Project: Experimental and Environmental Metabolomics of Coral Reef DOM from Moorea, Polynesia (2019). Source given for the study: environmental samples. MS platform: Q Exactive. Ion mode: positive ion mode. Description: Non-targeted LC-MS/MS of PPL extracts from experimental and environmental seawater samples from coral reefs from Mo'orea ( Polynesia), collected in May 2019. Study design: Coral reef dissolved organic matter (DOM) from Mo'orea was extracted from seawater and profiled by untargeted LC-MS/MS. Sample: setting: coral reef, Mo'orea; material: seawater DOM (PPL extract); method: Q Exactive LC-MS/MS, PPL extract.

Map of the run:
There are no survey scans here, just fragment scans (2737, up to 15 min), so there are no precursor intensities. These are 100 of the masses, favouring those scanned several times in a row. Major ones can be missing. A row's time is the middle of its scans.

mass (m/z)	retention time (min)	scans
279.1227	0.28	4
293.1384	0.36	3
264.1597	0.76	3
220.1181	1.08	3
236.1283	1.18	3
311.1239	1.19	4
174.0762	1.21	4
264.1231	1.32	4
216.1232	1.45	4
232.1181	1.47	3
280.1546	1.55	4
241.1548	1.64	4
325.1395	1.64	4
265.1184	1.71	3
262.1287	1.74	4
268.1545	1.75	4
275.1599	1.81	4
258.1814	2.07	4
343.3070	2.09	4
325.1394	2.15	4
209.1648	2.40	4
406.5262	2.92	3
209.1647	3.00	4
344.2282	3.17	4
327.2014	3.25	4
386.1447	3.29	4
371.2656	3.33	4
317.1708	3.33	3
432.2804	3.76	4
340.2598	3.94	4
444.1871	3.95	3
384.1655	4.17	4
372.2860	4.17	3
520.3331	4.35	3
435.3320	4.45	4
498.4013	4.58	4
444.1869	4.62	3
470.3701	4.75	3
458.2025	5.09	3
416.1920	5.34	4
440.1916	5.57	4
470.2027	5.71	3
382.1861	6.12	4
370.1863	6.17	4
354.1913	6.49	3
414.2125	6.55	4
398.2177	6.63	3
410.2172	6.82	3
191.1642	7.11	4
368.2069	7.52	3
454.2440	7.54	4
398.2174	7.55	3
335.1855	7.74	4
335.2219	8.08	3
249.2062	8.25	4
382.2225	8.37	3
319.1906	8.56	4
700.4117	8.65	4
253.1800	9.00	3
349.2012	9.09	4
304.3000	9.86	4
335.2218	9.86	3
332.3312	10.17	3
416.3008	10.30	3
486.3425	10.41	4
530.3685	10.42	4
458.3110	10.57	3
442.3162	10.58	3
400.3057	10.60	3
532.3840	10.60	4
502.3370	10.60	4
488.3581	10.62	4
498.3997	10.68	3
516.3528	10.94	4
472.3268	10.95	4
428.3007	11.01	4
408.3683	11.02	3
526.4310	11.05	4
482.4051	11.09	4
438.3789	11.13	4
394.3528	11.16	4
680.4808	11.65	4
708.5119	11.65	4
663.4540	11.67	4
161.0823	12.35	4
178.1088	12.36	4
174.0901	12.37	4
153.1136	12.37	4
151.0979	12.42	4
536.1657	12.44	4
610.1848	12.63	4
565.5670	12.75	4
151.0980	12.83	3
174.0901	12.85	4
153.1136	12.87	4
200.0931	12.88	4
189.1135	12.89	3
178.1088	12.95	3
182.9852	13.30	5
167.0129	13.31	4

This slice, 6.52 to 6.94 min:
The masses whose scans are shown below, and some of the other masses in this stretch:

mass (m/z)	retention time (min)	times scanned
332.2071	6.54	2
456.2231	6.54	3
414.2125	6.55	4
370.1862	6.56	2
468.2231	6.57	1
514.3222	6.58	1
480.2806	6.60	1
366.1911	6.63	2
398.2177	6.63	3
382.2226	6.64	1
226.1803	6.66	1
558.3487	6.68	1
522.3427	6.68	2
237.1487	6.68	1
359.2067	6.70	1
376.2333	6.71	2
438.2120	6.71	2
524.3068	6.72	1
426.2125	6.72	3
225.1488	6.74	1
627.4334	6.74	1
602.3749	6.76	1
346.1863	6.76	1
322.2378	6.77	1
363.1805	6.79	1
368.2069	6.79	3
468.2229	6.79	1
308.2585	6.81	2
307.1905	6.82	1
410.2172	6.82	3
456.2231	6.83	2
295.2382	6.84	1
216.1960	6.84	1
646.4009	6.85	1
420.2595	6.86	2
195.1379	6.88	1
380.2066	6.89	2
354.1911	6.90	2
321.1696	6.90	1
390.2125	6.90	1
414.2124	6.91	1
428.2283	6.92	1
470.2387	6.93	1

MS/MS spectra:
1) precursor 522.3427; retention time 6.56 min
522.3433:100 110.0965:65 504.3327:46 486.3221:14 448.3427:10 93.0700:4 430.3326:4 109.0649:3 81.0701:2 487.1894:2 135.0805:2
Composition C29H48NO7+; not identified further. (p = 1.00).
Peak formulas, by exact mass:
93.0700: C7H9+
109.0649: C7H9O+
110.0965: C7H12N+
430.3326: C27H44NO3+ (C2H4O4 lost)
448.3427: C27H46NO4+ (C2H2O3 lost)
486.3221: C29H44NO5+ (2 H2O lost)
504.3327: C29H46NO6+ (H2O lost)
522.3433: C29H48NO7+ precursor

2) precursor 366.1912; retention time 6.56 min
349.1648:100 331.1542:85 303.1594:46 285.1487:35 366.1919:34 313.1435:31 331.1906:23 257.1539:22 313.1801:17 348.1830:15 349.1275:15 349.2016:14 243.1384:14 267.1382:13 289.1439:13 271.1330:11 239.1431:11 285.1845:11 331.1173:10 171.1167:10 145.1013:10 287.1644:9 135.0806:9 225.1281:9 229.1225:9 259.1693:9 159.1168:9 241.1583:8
Composition C19H28NO6+; not identified further. (p = 1.00).
Peak formulas, by exact mass:
135.0806: C9H11O+
145.1013: C11H13+
159.1168: C12H15+
171.1167: C13H15+
225.1281: C16H17O+
229.1225: C15H17O2+
239.1431: C17H19O+
241.1583: C17H21O+
243.1384: C16H19O2+
257.1539: C17H21O2+
259.1693: C17H23O2+
267.1382: C18H19O2+
271.1330: C17H19O3+
285.1487: C18H21O3+
287.1644: C18H23O3+ (CH5NO3 lost)
289.1439: C17H21O4+ (C2H7NO2 lost)
303.1594: C18H23O4+ (CH5NO2 lost)
313.1435: C19H21O4+ (2 H2O + NH3 lost)
331.1542: C19H23O5+ (H2O + NH3 lost)
349.1648: C19H25O6+ (NH3 lost)
366.1919: C19H28NO6+ precursor

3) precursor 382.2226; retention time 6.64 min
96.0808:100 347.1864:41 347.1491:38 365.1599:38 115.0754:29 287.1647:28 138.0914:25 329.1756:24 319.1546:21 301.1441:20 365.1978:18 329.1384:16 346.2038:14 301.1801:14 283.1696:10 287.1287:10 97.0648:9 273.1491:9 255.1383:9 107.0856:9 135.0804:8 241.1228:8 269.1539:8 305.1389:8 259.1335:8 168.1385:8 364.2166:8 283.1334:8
Composition C20H32NO6+; not identified further. (p = 0.98).
Peak formulas, by exact mass:
97.0648: C6H9O+
107.0856: C8H11+
115.0754: C6H11O2+
135.0804: C9H11O+
168.1385: C10H18NO+
255.1383: C17H19O2+
269.1539: C18H21O2+
273.1491: C17H21O3+
283.1334: C18H19O3+
283.1696: C19H23O2+
287.1287: C17H19O4+
287.1647: C18H23O3+
301.1441: C18H21O4+
301.1801: C19H25O3+
305.1389: C17H21O5+
319.1546: C18H23O5+
329.1756: C20H25O4+ (2 H2O + NH3 lost)
347.1864: C20H27O5+ (H2O + NH3 lost)

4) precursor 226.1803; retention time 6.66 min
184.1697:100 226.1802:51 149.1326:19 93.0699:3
Composition C13H24NO2+; not identified further. (p = 1.00).
Ranked candidates:
11-acetamidoundecanoic acid, CC(=O)NCCCCCCCCCCC(=O)O as [M+H-H2O]+ (0.42)
1-acetyl-azacyclododecan-2-one, CC(=O)N1CCCCCCCCCCC1=O as [M+H]+ (0.04)
other (0.54)
Peak formulas, by exact mass:
149.1326: C11H17+ (C2H7NO2 lost)
184.1697: C11H22NO+ (C2H2O lost)
226.1802: C13H24NO2+ precursor

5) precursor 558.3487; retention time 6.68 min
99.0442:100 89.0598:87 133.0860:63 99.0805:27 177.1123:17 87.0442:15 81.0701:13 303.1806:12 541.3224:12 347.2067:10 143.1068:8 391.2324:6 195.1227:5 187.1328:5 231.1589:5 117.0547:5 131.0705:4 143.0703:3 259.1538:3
Ion C25H52NO12+, likely [M+NH4]+ of C25H48O12; structure open. (p = 0.99).
Peak formulas, by exact mass:
81.0701: C6H9+
87.0442: C4H7O2+
89.0598: C4H9O2+
99.0442: C5H7O2+
99.0805: C6H11O+
117.0547: C5H9O3+
133.0860: C6H13O3+
143.1068: C8H15O2+
177.1123: C8H17O4+
187.1328: C10H19O3+
195.1227: C8H19O5+
231.1589: C12H23O4+
303.1806: C15H27O6+
541.3224: C25H49O12+ (NH3 lost)

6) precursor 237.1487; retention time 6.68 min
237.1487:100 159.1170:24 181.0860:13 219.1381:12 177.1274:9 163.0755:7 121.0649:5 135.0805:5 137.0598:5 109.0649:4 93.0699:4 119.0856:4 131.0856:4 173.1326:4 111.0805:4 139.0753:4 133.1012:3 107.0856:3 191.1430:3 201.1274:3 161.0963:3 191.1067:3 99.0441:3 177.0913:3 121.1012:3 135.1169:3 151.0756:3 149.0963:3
Ion C14H21O3+, likely [M+H]+ of C14H20O3; structure open. (p = 0.90).
Peak formulas, by exact mass:
93.0699: C7H9+
99.0441: C5H7O2+
107.0856: C8H11+
109.0649: C7H9O+
111.0805: C7H11O+
119.0856: C9H11+
121.0649: C8H9O+
121.1012: C9H13+
131.0856: C10H11+
133.1012: C10H13+
135.0805: C9H11O+
135.1169: C10H15+
137.0598: C8H9O2+
139.0753: C8H11O2+ (C6H10O lost)
149.0963: C10H13O+ (C4H8O2 lost)
151.0756: C9H11O2+ (C5H10O lost)
159.1170: C12H15+ (C2H6O3 lost)
161.0963: C11H13O+ (C3H8O2 lost)
163.0755: C10H11O2+ (C4H10O lost)
173.1326: C13H17+ (CH2O2 + H2O lost)
177.0913: C11H13O2+ (C3H8O lost)
177.1274: C12H17O+ (C2H4O2 lost)
181.0860: C10H13O3+ (C4H8 lost)
191.1067: C12H15O2+ (C2H6O lost)
191.1430: C13H19O+ (CH2O2 lost)
201.1274: C14H17O+ (2 H2O lost)
219.1381: C14H19O2+ (H2O lost)
237.1487: C14H21O3+ precursor

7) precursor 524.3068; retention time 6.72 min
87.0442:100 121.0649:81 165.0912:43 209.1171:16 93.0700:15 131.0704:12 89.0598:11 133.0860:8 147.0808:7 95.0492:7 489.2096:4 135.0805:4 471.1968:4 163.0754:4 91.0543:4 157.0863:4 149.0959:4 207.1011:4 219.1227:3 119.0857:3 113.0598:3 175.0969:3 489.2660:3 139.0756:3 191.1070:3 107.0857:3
Ion formula probably C24H46NO11+. (p = 0.82).
Peak formulas, by exact mass:
87.0442: C4H7O2+
89.0598: C4H9O2+
91.0543: C7H7+
93.0700: C7H9+
95.0492: C6H7O+
121.0649: C8H9O+
131.0704: C6H11O3+
133.0860: C6H13O3+
135.0805: C9H11O+
147.0808: C10H11O+
163.0754: C10H11O2+
165.0912: C10H13O2+
209.1171: C12H17O3+

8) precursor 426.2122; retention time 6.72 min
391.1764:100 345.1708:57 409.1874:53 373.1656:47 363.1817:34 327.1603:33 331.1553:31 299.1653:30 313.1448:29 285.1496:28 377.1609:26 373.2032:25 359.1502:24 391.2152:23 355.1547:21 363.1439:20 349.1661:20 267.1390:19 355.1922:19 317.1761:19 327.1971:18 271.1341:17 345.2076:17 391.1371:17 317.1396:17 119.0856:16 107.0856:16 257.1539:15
Ion C21H32NO8+, likely [M+NH4]+ of C21H28O8; structure open. (p = 0.93).
Peak formulas, by exact mass:
107.0856: C8H11+
119.0856: C9H11+
257.1539: C17H21O2+
267.1390: C18H19O2+
285.1496: C18H21O3+
299.1653: C19H23O3+
317.1396: C18H21O5+
317.1761: C19H25O4+
327.1603: C20H23O4+
331.1553: C19H23O5+
345.1708: C20H25O5+
355.1547: C21H23O5+
359.1502: C20H23O6+
363.1439: C19H23O7+
363.1817: C20H27O6+ (CH5NO2 lost)
373.1656: C21H25O6+ (2 H2O + NH3 lost)
377.1609: C20H25O7+
391.1764: C21H27O7+ (H2O + NH3 lost)
409.1874: C21H29O8+ (NH3 lost)

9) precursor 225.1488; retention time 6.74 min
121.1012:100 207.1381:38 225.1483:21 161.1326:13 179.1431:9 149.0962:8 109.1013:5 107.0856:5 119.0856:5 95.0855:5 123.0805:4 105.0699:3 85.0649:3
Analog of 2-Methyl-3-methoxy-4-phenylbutyric acid (COC(Cc1ccccc1)C(C)C(=O)O); mass difference +16.0313, +CH4. That gives C13H20O3 ([M+H]+). The formula is firmer than the structure.
Peak formulas, by exact mass:
85.0649: C5H9O+
95.0855: C7H11+
105.0699: C8H9+
107.0856: C8H11+
109.1013: C8H13+
119.0856: C9H11+
121.1012: C9H13+
123.0805: C8H11O+
149.0962: C10H13O+ (C3H8O2 lost)
161.1326: C12H17+ (CH2O2 + H2O lost)
179.1431: C12H19O+ (CH2O2 lost)
207.1381: C13H19O2+ (H2O lost)
225.1483: C13H21O3+ precursor

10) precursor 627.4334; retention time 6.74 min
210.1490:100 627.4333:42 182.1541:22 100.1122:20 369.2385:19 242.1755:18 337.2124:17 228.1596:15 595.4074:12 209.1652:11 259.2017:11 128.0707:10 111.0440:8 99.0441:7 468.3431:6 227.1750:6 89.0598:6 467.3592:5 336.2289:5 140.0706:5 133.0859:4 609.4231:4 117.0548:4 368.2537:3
Ion C32H59N4O8+, likely [M+H]+ of C32H58N4O8; structure open. (p = 0.99). Class: Fatty Acyls.
Peak formulas, by exact mass:
99.0441: C5H7O2+
100.1122: C6H14N+
111.0440: C6H7O2+
128.0707: C6H10NO2+
140.0706: C7H10NO2+
182.1541: C11H20NO+
209.1652: C12H21N2O+
210.1490: C12H20NO2+
227.1750: C12H23N2O2+
228.1596: C12H22NO3+
242.1755: C13H24NO3+
259.2017: C13H27N2O3+
336.2289: C18H30N3O3+
337.2124: C18H29N2O4+
369.2385: C19H33N2O5+
468.3431: C25H46N3O5+
595.4074: C31H55N4O7+ (CH4O lost)
609.4231: C32H57N4O7+ (H2O lost)
627.4333: C32H59N4O8+ precursor

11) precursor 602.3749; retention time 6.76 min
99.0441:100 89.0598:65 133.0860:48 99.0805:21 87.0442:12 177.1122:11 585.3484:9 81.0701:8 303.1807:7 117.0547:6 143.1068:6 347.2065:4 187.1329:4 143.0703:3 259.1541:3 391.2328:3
Ion C27H56NO13+, likely [M+NH4]+ of C27H52O13; structure open. (p = 1.00).
Peak formulas, by exact mass:
81.0701: C6H9+
87.0442: C4H7O2+
89.0598: C4H9O2+
99.0441: C5H7O2+
99.0805: C6H11O+
117.0547: C5H9O3+
133.0860: C6H13O3+
143.1068: C8H15O2+
177.1122: C8H17O4+
303.1807: C15H27O6+
585.3484: C27H53O13+ (NH3 lost)

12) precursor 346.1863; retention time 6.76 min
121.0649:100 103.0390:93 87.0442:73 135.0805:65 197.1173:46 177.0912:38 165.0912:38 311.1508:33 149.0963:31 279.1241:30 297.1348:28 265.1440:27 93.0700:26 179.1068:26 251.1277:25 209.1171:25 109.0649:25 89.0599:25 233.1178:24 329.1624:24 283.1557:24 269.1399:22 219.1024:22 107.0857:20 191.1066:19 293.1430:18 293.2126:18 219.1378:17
Ion C16H28NO7+, likely [M+NH4]+ of C16H24O7; structure open. (p = 0.93).
Ranked candidates for C16H24O7 [M+NH4]+:
O=C(O)COCCOCCOCCOCCOc1ccccc1 (0.22)
other (0.78)
Peak formulas, by exact mass:
87.0442: C4H7O2+
89.0599: C4H9O2+
93.0700: C7H9+
103.0390: C4H7O3+
107.0857: C8H11+
109.0649: C7H9O+
121.0649: C8H9O+
135.0805: C9H11O+
149.0963: C10H13O+
165.0912: C10H13O2+
177.0912: C11H13O2+
179.1068: C11H15O2+
197.1173: C11H17O3+
209.1171: C12H17O3+
219.1024: C13H15O3+
219.1378: C14H19O2+
233.1178: C14H17O3+
251.1277: C14H19O4+
265.1440: C15H21O4+

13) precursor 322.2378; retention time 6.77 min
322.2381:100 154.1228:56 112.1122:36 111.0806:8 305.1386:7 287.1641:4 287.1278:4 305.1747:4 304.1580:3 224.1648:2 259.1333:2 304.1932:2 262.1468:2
Composition C19H32NO3+; not identified further. (p = 0.97).
Peak formulas, by exact mass:
111.0806: C7H11O+
112.1122: C7H14N+
154.1228: C9H16NO+
322.2381: C19H32NO3+ precursor

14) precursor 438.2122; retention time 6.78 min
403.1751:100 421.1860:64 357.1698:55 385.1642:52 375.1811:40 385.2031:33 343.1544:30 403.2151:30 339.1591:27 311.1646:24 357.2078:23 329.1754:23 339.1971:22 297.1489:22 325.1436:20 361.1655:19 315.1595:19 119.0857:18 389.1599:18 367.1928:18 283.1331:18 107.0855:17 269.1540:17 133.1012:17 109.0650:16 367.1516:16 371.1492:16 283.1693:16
Ion C22H32NO8+, likely [M+NH4]+ of C22H28O8; structure open. (p = 0.97).
Peak formulas, by exact mass:
107.0855: C8H11+
109.0650: C7H9O+
119.0857: C9H11+
133.1012: C10H13+
269.1540: C18H21O2+
283.1693: C19H23O2+
297.1489: C19H21O3+
311.1646: C20H23O3+
315.1595: C19H23O4+
325.1436: C20H21O4+
329.1754: C20H25O4+
339.1591: C21H23O4+
343.1544: C20H23O5+
357.1698: C21H25O5+
361.1655: C20H25O6+ (C2H7NO2 lost)
371.1492: C21H23O6+
375.1811: C21H27O6+ (CH5NO2 lost)
385.1642: C22H25O6+ (2 H2O + NH3 lost)
389.1599: C21H25O7+
403.1751: C22H27O7+ (H2O + NH3 lost)
421.1860: C22H29O8+ (NH3 lost)

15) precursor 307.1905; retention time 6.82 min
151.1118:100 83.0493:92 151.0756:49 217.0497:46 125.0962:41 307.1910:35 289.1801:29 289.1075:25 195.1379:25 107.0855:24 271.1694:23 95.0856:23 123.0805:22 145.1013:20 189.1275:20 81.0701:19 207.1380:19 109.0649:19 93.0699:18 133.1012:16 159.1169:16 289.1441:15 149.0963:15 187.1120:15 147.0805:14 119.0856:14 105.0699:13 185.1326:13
Composition C18H27O4+; not identified further. (p = 1.00).
Peak formulas, by exact mass:
81.0701: C6H9+
83.0493: C5H7O+
93.0699: C7H9+
95.0856: C7H11+
105.0699: C8H9+
107.0855: C8H11+
109.0649: C7H9O+
119.0856: C9H11+
123.0805: C8H11O+
125.0962: C8H13O+
133.1012: C10H13+
145.1013: C11H13+
147.0805: C10H11O+
149.0963: C10H13O+
151.0756: C9H11O2+
151.1118: C10H15O+
159.1169: C12H15+
185.1326: C14H17+
187.1120: C13H15O+
189.1275: C13H17O+
195.1379: C12H19O2+
207.1380: C13H19O2+
271.1694: C18H23O2+ (2 H2O lost)
289.1801: C18H25O3+ (H2O lost)
307.1910: C18H27O4+ precursor

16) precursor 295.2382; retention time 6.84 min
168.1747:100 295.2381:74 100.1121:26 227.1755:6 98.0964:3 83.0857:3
Composition C17H31N2O2+; not identified further. (p = 0.97).
Peak formulas, by exact mass:
100.1121: C6H14N+
168.1747: C11H22N+
227.1755: C12H23N2O2+ (C5H8 lost)
295.2381: C17H31N2O2+ precursor

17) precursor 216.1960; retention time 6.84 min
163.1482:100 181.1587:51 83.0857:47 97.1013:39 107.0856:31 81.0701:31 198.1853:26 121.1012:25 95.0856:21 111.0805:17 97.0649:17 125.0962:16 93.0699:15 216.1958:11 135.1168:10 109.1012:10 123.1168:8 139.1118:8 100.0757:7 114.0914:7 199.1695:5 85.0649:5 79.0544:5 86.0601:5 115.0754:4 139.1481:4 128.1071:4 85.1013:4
Composition C12H26NO2+; not identified further. (p = 1.00).
Peak formulas, by exact mass:
79.0544: C6H7+
81.0701: C6H9+
83.0857: C6H11+
85.0649: C5H9O+
86.0601: C4H8NO+
93.0699: C7H9+
95.0856: C7H11+
97.0649: C6H9O+
97.1013: C7H13+
100.0757: C5H10NO+
107.0856: C8H11+
109.1012: C8H13+
111.0805: C7H11O+
114.0914: C6H12NO+
121.1012: C9H13+
123.1168: C9H15+
135.1168: C10H15+
139.1118: C9H15O+
163.1482: C12H19+ (2 H2O + NH3 lost)
181.1587: C12H21O+ (H2O + NH3 lost)
198.1853: C12H24NO+ (H2O lost)
199.1695: C12H23O2+ (NH3 lost)
216.1958: C12H26NO2+ precursor

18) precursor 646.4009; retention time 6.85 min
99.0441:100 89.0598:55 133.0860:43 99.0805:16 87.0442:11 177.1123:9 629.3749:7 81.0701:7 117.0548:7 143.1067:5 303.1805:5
Ion C29H60NO14+, likely [M+NH4]+ of C29H56O14; structure open. (p = 0.99). Class: Carboxylic acids and derivatives.
Ranked candidates for C29H56O14 [M+NH4]+:
C#CCOCCOCCOCCOCCOCCOCCOCCOCCOCCOCCOCCOCCOCCO (0.21)
other (0.79)
Peak formulas, by exact mass:
81.0701: C6H9+
87.0442: C4H7O2+
89.0598: C4H9O2+
99.0441: C5H7O2+
99.0805: C6H11O+
117.0548: C5H9O3+
133.0860: C6H13O3+
143.1067: C8H15O2+
177.1123: C8H17O4+
303.1805: C15H27O6+
629.3749: C29H57O14+ (NH3 lost)

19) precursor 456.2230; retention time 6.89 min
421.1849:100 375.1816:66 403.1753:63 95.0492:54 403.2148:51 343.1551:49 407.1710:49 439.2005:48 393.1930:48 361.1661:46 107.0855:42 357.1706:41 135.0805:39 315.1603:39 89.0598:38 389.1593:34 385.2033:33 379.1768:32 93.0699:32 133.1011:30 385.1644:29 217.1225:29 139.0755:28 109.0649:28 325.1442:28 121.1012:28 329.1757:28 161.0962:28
Ion C22H34NO9+, likely [M+NH4]+ of C22H30O9; structure open. (p = 0.95).
Peak formulas, by exact mass:
89.0598: C4H9O2+
93.0699: C7H9+
95.0492: C6H7O+
107.0855: C8H11+
109.0649: C7H9O+
121.1012: C9H13+
133.1011: C10H13+
135.0805: C9H11O+
139.0755: C8H11O2+
161.0962: C11H13O+
217.1225: C14H17O2+
315.1603: C19H23O4+
325.1442: C20H21O4+
329.1757: C20H25O4+
343.1551: C20H23O5+
357.1706: C21H25O5+
375.1816: C21H27O6+
385.1644: C22H25O6+
389.1593: C21H25O7+
403.1753: C22H27O7+ (2 H2O + NH3 lost)
407.1710: C21H27O8+
421.1849: C22H29O8+ (H2O + NH3 lost)

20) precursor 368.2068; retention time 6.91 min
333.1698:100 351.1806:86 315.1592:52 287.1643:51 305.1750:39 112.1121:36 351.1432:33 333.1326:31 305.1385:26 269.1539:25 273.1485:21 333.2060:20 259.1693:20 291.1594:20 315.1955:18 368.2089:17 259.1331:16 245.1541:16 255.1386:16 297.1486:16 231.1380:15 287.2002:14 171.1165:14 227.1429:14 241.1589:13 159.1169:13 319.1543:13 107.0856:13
Composition C19H30NO6+; not identified further. (p = 1.00).
Peak formulas, by exact mass:
107.0856: C8H11+
159.1169: C12H15+
171.1165: C13H15+
227.1429: C16H19O+
231.1380: C15H19O2+
241.1589: C17H21O+
245.1541: C16H21O2+
255.1386: C17H19O2+
259.1331: C16H19O3+
259.1693: C17H23O2+
269.1539: C18H21O2+
273.1485: C17H21O3+
287.1643: C18H23O3+
291.1594: C17H23O4+ (C2H7NO2 lost)
297.1486: C19H21O3+
305.1385: C17H21O5+
305.1750: C18H25O4+ (CH5NO2 lost)
315.1592: C19H23O4+ (2 H2O + NH3 lost)
319.1543: C18H23O5+
333.1698: C19H25O5+ (H2O + NH3 lost)
351.1806: C19H27O6+ (NH3 lost)
368.2089: C19H30NO6+ precursor

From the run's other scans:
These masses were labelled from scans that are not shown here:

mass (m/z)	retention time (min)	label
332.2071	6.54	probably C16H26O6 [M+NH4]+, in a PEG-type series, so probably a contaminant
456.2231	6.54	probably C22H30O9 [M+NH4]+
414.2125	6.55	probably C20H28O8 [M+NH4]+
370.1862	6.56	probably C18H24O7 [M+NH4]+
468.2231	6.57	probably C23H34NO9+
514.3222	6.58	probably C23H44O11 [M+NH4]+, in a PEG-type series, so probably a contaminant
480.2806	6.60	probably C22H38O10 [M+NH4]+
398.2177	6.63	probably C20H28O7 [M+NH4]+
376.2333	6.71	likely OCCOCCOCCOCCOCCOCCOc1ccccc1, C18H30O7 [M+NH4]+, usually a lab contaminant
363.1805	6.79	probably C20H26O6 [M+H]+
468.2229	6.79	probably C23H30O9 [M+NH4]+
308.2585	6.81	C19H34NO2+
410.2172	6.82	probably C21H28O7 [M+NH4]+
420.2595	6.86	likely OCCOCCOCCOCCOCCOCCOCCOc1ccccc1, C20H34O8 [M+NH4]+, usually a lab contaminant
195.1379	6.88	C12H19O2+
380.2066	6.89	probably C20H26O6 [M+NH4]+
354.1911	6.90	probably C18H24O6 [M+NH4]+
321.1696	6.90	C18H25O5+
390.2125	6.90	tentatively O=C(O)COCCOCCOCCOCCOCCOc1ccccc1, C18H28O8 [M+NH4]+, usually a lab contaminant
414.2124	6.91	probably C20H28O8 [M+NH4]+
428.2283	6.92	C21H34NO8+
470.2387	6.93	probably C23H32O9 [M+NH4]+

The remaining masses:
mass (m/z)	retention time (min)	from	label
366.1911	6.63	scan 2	C19H28NO6+
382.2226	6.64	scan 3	C20H32NO6+
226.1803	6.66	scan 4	C13H24NO2+
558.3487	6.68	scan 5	probably C25H48O12 [M+NH4]+, in a PEG-type series, so probably a contaminant
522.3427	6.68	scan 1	C29H48NO7+
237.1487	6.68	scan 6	probably C14H20O3 [M+H]+
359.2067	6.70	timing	probably [M+H]+ of the molecule that gives 376.2333 (likely OCCOCCOCCOCCOCCOCCOc1ccccc1), usually a lab contaminant
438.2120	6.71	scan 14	probably C22H28O8 [M+NH4]+
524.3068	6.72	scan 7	tentatively C24H46NO11+
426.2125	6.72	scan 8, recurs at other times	probably C21H28O8 [M+NH4]+ (perhaps background, or a peak's tail)
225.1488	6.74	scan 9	probably C13H20O3 [M+H]+
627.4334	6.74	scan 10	probably C32H58N4O8 [M+H]+
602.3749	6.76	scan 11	probably C27H52O13 [M+NH4]+, in a PEG-type series, so probably a contaminant
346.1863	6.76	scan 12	probably C16H24O7 [M+NH4]+, in a PEG-type series, so probably a contaminant
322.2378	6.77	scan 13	C19H32NO3+
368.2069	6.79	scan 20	C19H30NO6+
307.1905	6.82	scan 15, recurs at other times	C18H27O4+ (perhaps background, or a peak's tail)
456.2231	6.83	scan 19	probably C22H30O9 [M+NH4]+
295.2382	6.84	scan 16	C17H31N2O2+
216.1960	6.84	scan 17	C12H26NO2+
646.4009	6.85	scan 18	probably C29H56O14 [M+NH4]+, in a PEG-type series, so probably a contaminant

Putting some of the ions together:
- At 6.71 min, 2 masses probably come from one molecule, likely OCCOCCOCCOCCOCCOCCOc1ccccc1 (C18H30O7), usually a lab contaminant: 376.2333 [M+NH4]+ and 359.2067 [M+H]+.